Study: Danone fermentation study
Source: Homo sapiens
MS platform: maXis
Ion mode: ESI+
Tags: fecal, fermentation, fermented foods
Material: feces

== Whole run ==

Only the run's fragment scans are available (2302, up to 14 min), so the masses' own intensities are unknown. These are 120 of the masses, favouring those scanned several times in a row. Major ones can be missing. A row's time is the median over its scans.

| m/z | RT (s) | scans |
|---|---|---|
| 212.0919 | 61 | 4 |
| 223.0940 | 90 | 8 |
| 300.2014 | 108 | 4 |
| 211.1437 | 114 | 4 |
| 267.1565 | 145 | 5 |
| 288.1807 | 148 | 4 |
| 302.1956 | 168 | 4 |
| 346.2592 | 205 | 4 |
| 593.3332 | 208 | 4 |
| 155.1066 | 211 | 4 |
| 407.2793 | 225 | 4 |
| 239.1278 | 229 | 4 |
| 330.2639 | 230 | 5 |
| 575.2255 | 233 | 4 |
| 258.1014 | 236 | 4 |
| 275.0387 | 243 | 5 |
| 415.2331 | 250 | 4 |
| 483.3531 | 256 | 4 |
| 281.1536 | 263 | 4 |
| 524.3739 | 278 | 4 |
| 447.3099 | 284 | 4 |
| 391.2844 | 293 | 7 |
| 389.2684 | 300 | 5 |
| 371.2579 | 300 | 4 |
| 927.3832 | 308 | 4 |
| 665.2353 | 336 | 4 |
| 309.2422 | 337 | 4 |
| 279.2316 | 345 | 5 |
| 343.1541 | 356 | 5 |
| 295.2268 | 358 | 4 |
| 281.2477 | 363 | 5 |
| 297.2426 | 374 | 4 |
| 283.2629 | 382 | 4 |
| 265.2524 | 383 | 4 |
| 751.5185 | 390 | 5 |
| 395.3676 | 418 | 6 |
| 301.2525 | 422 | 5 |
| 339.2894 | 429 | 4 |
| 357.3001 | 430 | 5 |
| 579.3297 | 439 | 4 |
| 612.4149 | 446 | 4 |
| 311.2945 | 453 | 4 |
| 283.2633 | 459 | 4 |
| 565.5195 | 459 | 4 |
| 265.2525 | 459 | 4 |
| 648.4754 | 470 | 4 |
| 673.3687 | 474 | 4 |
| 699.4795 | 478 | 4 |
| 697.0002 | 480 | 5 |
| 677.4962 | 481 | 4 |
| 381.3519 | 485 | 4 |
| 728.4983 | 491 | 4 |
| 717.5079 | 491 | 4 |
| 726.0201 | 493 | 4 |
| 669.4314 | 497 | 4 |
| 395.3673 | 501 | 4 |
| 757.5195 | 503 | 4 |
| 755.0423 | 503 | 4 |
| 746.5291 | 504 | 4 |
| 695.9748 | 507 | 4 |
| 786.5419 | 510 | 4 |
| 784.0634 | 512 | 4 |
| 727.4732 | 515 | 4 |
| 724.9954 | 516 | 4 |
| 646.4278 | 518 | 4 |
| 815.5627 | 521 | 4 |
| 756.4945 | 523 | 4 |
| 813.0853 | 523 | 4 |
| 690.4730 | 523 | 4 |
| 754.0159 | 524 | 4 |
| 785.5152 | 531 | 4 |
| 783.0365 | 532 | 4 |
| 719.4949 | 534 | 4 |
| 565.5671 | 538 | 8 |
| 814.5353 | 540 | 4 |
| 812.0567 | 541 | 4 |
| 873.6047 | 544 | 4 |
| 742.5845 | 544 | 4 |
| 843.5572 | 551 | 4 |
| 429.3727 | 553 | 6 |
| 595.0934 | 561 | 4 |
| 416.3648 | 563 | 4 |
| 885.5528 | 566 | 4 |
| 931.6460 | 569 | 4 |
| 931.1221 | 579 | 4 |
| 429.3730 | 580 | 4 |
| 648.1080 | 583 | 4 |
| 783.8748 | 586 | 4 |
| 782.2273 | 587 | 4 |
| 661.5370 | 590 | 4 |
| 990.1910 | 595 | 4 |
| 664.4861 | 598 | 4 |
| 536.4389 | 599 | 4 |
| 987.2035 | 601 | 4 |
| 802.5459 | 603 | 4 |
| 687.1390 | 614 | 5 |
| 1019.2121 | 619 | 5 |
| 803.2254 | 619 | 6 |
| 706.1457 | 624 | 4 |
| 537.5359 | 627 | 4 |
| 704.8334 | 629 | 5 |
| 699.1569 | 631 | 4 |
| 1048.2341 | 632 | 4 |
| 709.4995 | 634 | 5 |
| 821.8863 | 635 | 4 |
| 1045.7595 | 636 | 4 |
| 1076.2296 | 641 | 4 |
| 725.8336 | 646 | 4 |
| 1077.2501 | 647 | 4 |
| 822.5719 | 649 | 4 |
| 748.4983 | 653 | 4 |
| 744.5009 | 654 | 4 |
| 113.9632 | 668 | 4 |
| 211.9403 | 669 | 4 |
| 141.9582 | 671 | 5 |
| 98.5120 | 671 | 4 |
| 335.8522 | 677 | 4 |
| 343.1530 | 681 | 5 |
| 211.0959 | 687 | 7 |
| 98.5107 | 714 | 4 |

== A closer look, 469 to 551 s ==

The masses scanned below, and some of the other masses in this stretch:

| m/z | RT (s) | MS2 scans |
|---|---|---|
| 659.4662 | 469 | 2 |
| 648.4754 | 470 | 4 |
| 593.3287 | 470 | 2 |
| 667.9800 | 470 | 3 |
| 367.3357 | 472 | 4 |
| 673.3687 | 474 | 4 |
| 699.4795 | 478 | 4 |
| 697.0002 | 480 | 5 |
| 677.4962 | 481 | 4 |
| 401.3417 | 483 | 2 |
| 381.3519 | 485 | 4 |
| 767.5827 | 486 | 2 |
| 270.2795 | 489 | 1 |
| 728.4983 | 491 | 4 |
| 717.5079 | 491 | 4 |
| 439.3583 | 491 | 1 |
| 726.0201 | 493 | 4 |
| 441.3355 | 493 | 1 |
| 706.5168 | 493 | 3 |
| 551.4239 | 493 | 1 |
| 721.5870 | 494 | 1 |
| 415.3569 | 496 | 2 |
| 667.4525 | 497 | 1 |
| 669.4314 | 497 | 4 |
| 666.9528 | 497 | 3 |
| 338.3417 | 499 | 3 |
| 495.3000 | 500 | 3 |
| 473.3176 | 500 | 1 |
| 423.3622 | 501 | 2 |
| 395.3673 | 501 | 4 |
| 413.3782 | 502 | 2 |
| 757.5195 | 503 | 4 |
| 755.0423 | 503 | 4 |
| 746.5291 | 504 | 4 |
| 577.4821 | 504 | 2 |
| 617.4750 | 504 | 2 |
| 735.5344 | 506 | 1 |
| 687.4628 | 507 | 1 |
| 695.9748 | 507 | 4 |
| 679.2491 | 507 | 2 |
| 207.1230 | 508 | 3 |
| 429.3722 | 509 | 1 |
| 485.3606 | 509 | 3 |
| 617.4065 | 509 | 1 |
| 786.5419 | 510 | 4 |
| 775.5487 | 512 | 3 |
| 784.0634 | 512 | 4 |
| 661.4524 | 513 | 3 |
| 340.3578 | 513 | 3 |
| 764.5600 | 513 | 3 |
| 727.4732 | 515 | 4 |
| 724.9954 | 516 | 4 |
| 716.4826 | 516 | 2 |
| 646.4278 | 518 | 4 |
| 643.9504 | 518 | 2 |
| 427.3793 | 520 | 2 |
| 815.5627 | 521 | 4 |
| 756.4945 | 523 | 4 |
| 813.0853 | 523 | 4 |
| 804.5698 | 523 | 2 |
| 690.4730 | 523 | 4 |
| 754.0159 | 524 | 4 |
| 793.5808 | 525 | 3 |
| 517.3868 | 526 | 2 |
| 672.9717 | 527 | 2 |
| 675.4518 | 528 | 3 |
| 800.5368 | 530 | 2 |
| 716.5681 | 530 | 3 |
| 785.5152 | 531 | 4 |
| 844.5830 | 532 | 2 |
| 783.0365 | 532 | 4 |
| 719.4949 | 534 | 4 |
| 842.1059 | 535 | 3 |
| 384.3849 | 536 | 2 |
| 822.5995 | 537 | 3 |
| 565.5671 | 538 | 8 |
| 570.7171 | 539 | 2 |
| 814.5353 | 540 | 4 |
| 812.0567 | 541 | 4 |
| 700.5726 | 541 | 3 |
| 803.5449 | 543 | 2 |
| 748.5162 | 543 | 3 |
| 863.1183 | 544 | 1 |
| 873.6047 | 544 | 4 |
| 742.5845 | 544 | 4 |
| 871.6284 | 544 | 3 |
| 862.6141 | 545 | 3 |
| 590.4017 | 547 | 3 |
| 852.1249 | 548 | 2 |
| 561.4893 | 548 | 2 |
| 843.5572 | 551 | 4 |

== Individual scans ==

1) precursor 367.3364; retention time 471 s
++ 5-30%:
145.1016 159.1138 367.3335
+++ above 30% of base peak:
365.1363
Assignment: Composition C27H43+; not identified further. A better scan would help confirm this. Some main peaks are unassigned, so the spectrum may be mixed.

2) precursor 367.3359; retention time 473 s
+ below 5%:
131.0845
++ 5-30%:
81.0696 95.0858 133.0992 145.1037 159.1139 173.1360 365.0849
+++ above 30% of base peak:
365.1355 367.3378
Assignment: Composition C27H43+; not identified further. A better scan would help confirm this. Some main peaks are unassigned, so the spectrum may be mixed.

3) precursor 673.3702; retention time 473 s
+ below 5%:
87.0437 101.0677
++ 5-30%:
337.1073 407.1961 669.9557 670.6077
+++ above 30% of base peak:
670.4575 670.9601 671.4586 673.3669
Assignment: Ion formula probably C39H54NaO8+. Another ion of the same compound would help confirm this. Some main peaks are unassigned, so the spectrum may be mixed.

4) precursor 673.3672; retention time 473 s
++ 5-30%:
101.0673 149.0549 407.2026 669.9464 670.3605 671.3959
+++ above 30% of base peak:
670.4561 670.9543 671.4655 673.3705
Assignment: Ion formula probably C39H54NaO8+. Another ion of the same compound would help confirm this. Some main peaks are unassigned, so the spectrum may be mixed.

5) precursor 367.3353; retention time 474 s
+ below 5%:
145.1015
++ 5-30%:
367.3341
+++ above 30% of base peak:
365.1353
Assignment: Composition C27H43+; not identified further. A better scan would help confirm this. Some main peaks are unassigned, so the spectrum may be mixed.

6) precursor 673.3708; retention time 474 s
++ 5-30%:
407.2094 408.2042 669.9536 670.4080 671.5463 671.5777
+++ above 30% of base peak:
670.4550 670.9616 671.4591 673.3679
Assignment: Ion formula probably C39H54NaO8+. Another ion of the same compound would help confirm this. Some main peaks are unassigned, so the spectrum may be mixed.

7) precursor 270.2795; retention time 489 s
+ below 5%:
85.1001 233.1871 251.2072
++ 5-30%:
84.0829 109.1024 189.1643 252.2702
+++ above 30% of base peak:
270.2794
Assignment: Ion formula probably C17H36NO+.

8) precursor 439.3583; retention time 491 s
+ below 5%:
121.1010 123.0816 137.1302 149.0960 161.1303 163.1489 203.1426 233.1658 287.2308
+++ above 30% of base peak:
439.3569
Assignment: Composition C30H47O2+; not identified further. A better scan would help confirm this.

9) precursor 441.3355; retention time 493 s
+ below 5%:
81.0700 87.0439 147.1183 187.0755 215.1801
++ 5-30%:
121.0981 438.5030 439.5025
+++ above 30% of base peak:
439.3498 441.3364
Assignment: Ion formula probably C29H45O3+. A better scan would help confirm this.

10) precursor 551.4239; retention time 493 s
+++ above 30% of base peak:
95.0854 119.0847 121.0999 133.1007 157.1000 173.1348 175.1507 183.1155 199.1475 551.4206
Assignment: Ion formula probably C40H55O+.

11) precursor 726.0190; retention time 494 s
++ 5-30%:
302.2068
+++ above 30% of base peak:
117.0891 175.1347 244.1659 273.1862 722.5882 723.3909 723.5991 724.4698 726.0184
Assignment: Formula: undetermined. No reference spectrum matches.

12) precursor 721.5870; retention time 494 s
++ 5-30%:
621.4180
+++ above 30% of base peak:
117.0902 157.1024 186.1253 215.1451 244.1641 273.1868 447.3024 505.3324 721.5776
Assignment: Formula: undetermined. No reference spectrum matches.

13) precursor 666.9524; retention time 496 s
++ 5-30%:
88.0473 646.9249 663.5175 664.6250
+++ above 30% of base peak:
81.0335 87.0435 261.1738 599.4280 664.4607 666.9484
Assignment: Fragments with one fitting formula: 87.0435 C4H7O2+, 81.0335 C5H5O+. Formula: undetermined. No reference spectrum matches.

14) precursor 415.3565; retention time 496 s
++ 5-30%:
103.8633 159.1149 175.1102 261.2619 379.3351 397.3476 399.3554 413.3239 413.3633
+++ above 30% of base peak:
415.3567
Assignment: Ion formula probably C28H47O2+.

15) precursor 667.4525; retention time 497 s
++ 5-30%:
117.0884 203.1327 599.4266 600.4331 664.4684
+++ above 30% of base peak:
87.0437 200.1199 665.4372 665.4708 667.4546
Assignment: Fragments with one fitting formula: 87.0437 C4H7O2+. Formula: undetermined. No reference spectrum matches.

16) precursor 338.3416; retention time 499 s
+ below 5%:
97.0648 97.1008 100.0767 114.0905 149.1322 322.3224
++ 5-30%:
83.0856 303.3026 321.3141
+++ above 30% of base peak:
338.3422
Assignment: Tentatively the lipid FA 22:1 amide (C22H43NO, [M+H]+). Estimated probability 0.50.
Peak formulas, by exact mass:
  83.0856: C6H11+
  97.0648: C6H9O+
  97.1008: C7H13+
  114.0905: C6H12NO+
  149.1322: C11H17+
  303.3026: C22H39+ (loss of H2O + NH3)
  321.3141: C22H41O+ (loss of NH3)
  338.3422: C22H44NO+ (precursor)

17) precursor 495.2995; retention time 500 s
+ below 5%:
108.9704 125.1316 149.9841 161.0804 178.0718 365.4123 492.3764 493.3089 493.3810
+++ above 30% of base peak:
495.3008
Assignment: Composition C29H45NaO3P+; not identified further. Another ion of the same compound would help confirm this.

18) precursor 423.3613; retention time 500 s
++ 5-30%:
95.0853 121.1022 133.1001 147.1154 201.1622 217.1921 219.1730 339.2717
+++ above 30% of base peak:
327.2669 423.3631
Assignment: C30H47O+; most likely C30H46O as [M+H]+. No structure assigned. Estimated probability 0.83.
Peak formulas, by exact mass:
  95.0853: C7H11+
  133.1001: C10H13+
  201.1622: C15H21+
  219.1730: C15H23O+
  327.2669: C23H35O+ (loss of C7H12)
  423.3631: C30H47O+ (precursor)

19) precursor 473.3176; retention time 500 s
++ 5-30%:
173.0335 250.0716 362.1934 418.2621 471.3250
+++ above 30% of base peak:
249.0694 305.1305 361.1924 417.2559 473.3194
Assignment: C29H46O3P+; most likely C29H45O3P as [M+H]+. No structure assigned. Estimated probability 0.91. Class: Benzene and substituted derivatives.
Ranked candidates for C29H45O3P [M+H]+:
  0.25 CC(C)(C)c1ccc(OP(C)(=O)Oc2ccc(C(C)(C)C)cc2C(C)(C)C)c(C(C)(C)C)c1
  0.14 bis(2,4-ditert-butylphenyl) methyl phosphite, COP(Oc1ccc(C(C)(C)C)cc1C(C)(C)C)Oc1ccc(C(C)(C)C)cc1C(C)(C)C
  0.11 Cc1cc(C(C)(C)C)c(OP(O)Oc2ccc(C(C)(C)C)cc2C(C)(C)C)c(C(C)(C)C)c1
  0.50 something else
Peak formulas, by exact mass:
  305.1305: C17H22O3P+ (loss of C12H24)
  361.1924: C21H30O3P+ (loss of C8H16)
  417.2559: C25H38O3P+ (loss of C4H8)
  473.3194: C29H46O3P+ (precursor)

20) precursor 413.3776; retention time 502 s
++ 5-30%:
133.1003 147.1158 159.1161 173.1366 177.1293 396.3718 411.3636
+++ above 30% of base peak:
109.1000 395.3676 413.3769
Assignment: Composition C29H49O+; not identified further. Estimated probability 1.00. Class: Steroids and steroid derivatives.
Ranked candidates:
  0.06 Ikshusterol, CCC(CCC(C)C1CCC2C3C(O)C=C4CC(O)CCC4(C)C3CCC12C)C(C)C as [M+H-H2O]+
  0.05 CCC(C=CC(C)C1CCC2C3CC=C4CCCC(O)C4(C)C3CCC12C)C(C)C as [M+H]+
  0.89 something else
Peak formulas, by exact mass:
  109.1000: C8H13+
  133.1003: C10H13+
  147.1158: C11H15+
  159.1161: C12H15+
  395.3676: C29H47+ (loss of H2O)
  413.3769: C29H49O+ (precursor)

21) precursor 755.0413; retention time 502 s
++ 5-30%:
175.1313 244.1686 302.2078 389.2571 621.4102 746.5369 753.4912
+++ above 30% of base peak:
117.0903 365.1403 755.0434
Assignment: Formula: undetermined. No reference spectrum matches.

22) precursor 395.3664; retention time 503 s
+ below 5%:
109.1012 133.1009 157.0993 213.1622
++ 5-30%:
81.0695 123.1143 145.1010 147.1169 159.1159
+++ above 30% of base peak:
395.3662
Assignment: Composition C29H47+; not identified further. A better scan would help confirm this. Estimated probability 0.94.
Ranked candidates:
  0.11 Ikshusterol, CCC(CCC(C)C1CCC2C3C(O)C=C4CC(O)CCC4(C)C3CCC12C)C(C)C as [M+H-2H2O]+
  0.10 CC=C(CCC(C)C1CCC2C3CC=C4C=CCCC4(C)C3CCC12C)C(C)C as [M+H]+
  0.06 CCC(C=CC(C)C1CCC2C3CC=C4C=CCCC4(C)C3CCC12C)C(C)C as [M+H]+
  0.04 Stigmast-4-ene-3,6-diol, CCC(CCC(C)C1CCC2C3CC(O)C4=CC(O)CCC4(C)C3CCC12C)C(C)C as [M+H-2H2O]+
  0.69 something else
Peak formulas, by exact mass:
  81.0695: C6H9+
  109.1012: C8H13+
  133.1009: C10H13+
  145.1010: C11H13+
  147.1169: C11H15+
  159.1159: C12H15+
  213.1622: C16H21+ (loss of C13H26)
  395.3662: C29H47+ (precursor)

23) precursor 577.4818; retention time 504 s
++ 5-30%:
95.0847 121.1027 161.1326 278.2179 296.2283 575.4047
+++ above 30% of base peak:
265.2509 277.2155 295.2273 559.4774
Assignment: Ion formula probably C36H65O5+. A better scan would help confirm this. Estimated probability 0.80.
Peak formulas, by exact mass:
  95.0847: C7H11+
  161.1326: C12H17+
  265.2509: C18H33O+
  277.2155: C18H29O2+
  295.2273: C18H31O3+

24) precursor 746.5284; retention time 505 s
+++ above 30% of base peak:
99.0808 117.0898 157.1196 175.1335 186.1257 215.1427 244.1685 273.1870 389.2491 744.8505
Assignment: Fragments with one fitting formula: 99.0808 C6H11O+. Formula: undetermined. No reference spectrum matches.

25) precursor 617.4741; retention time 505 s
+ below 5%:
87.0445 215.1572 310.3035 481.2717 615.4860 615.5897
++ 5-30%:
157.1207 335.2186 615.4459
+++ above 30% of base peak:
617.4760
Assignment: Fragments with one fitting formula: 87.0445 C4H7O2+. Formula: undetermined. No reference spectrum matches.

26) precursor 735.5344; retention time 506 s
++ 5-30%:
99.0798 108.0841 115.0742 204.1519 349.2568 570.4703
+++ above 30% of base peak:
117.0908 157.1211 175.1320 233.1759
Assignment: Fragments with one fitting formula: 117.0908 C6H13O2+. Formula: undetermined. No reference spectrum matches.

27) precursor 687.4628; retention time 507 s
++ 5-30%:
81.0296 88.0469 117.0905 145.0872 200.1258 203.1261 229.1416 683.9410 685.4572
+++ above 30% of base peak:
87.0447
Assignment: Fragments with one fitting formula: 87.0447 C4H7O2+. Formula: undetermined. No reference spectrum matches.

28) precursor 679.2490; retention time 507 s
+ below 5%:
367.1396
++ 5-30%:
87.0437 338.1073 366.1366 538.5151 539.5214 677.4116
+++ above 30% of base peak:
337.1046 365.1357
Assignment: Fragments with one fitting formula: 87.0437 C4H7O2+. Formula candidates: C35H39N2O12+ 0.12. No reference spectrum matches.

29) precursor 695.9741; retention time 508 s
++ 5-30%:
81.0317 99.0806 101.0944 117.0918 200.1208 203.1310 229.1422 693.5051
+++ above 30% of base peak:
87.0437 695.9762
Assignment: Fragments with one fitting formula: 99.0806 C6H11O+, 87.0437 C4H7O2+. Formula: undetermined. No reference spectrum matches.

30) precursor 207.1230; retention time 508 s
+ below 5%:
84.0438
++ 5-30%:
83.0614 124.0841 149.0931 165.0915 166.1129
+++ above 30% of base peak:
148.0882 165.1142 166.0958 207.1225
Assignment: Composition C10H15N4O+; not identified further. A better scan would help confirm this.

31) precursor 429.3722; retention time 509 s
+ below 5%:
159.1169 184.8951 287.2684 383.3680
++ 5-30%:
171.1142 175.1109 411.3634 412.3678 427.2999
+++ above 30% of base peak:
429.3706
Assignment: Composition C29H49O2+; not identified further.

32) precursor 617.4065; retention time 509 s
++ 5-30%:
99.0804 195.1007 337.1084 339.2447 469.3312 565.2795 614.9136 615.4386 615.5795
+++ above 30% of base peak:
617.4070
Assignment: Ion formula probably C36H57O8+. A better scan would help confirm this.

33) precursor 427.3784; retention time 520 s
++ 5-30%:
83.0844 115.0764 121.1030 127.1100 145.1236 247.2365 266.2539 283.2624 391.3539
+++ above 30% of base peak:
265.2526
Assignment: Formula candidates: C26H51O4+ 0.39. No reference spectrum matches.

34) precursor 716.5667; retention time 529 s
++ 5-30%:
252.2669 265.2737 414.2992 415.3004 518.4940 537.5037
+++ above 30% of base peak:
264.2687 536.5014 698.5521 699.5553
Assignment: C40H78NO9+; most likely C40H77NO9 as [M+H]+. No structure assigned. Estimated probability 0.94. Class: Sphingolipids.
Peak formulas, by exact mass:
  252.2669: C17H34N+
  264.2687: C18H34N+
  518.4940: C34H64NO2+ (loss of C6H14O7)
  536.5014: C34H66NO3+ (loss of C6H12O6)
  698.5521: C40H76NO8+ (loss of H2O)

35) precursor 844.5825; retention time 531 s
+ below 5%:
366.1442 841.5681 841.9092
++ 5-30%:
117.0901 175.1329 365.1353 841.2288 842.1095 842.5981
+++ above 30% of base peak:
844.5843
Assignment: Formula: undetermined. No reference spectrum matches.

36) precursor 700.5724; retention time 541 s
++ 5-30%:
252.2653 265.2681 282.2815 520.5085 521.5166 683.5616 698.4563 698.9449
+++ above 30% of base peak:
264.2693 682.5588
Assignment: HexCer 18:1;O2/16:0, C40H77NO8, [M+H]+; hexosylceramide by its class-specific fragments.
Peak formulas, by exact mass:
  264.2693: C18H34N+
  520.5085: C34H66NO2+ (loss of C6H12O6)
  682.5588: C40H76NO7+ (loss of H2O)

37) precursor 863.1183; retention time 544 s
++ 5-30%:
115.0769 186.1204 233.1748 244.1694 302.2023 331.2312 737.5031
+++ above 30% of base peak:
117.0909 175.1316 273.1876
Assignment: Fragments with one fitting formula: 117.0909 C6H13O2+. Formula: undetermined. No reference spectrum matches.

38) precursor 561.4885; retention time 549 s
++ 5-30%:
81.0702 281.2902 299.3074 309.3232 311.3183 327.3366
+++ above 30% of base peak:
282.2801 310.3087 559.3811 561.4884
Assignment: Fragments with one fitting formula: 81.0702 C6H9+. Formula: undetermined. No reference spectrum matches.

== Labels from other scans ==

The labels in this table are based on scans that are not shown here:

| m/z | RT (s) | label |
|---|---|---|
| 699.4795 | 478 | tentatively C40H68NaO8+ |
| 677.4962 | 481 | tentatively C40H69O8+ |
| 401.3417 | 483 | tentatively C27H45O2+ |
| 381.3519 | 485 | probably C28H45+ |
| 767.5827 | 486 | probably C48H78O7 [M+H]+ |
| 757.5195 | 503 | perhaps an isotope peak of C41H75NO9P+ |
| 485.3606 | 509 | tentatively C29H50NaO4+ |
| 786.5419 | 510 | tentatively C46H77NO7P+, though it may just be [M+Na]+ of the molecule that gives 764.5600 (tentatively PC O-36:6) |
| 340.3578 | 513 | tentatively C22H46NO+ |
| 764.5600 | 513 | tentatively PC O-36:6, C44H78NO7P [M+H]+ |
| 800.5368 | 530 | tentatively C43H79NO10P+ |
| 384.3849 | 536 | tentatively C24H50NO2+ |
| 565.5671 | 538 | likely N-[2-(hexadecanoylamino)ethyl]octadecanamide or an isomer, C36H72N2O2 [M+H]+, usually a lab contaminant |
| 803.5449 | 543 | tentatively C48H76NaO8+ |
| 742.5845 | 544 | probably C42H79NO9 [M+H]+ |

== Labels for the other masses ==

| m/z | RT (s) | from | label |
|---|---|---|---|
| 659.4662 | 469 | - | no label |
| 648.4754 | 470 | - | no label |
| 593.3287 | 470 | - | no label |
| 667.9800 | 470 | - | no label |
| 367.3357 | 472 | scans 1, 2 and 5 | probably C27H43+ (the spectrum may be mixed) |
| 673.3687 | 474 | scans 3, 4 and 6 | tentatively C39H54NaO8+ (the spectrum may be mixed) |
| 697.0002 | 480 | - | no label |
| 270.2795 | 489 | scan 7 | tentatively C17H36NO+ |
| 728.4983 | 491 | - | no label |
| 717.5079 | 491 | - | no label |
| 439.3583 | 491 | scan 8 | probably C30H47O2+ |
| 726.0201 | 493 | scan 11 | no label |
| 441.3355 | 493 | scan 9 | tentatively C29H45O3+ |
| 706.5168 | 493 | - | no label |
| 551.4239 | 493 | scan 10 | tentatively C40H55O+ |
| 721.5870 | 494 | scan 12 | no label |
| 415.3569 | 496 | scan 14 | tentatively C28H47O2+ |
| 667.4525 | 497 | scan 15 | no label |
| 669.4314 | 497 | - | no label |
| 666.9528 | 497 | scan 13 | no label |
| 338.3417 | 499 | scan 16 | tentatively FA 22:1 amide, C22H43NO [M+H]+, usually a lab contaminant |
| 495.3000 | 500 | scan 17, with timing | probably [M+Na]+ of the molecule that gives 473.3176 (C29H45O3P) |
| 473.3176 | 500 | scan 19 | probably C29H45O3P [M+H]+ |
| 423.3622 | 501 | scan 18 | probably C30H46O [M+H]+ |
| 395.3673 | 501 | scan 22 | probably C29H47+ |
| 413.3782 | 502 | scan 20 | C29H49O+ |
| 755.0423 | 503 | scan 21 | no label |
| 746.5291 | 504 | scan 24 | no label |
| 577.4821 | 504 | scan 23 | tentatively C36H65O5+ |
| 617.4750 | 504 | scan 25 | no label |
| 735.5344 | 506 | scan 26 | no label |
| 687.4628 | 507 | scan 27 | no label |
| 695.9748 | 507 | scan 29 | no label |
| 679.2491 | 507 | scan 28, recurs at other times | no label (perhaps background, or a peak's tail) |
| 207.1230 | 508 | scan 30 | probably C10H15N4O+ |
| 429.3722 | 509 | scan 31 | probably C29H49O2+ |
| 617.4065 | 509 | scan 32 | tentatively C36H57O8+ |
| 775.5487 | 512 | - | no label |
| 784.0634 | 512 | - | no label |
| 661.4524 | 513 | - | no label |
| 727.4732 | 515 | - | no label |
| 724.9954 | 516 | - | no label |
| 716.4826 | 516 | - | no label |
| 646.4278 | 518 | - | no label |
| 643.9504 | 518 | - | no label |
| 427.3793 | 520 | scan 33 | no label |
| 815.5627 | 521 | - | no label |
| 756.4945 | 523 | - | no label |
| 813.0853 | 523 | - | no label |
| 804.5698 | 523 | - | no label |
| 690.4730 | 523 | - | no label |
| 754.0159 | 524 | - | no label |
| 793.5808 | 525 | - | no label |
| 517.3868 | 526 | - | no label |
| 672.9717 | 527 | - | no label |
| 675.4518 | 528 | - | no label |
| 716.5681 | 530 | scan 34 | probably C40H77NO9 [M+H]+ |
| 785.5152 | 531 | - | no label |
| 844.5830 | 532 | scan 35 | no label |
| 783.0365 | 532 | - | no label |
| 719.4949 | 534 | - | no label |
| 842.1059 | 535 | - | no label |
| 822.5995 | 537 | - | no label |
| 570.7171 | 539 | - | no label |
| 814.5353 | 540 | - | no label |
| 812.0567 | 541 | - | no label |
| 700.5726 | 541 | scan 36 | HexCer 18:1;O2/16:0, C40H77NO8 [M+H]+ |
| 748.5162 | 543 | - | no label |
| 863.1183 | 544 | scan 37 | no label |
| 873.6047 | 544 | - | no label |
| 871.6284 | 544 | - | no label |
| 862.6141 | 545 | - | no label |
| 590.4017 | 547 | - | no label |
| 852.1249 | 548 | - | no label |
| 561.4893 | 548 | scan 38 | no label |
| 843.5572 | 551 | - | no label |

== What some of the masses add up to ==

- At 500 s, 2 masses probably come from one molecule, C29H45O3P: 473.3176 [M+H]+ and 495.3000 [M+Na]+.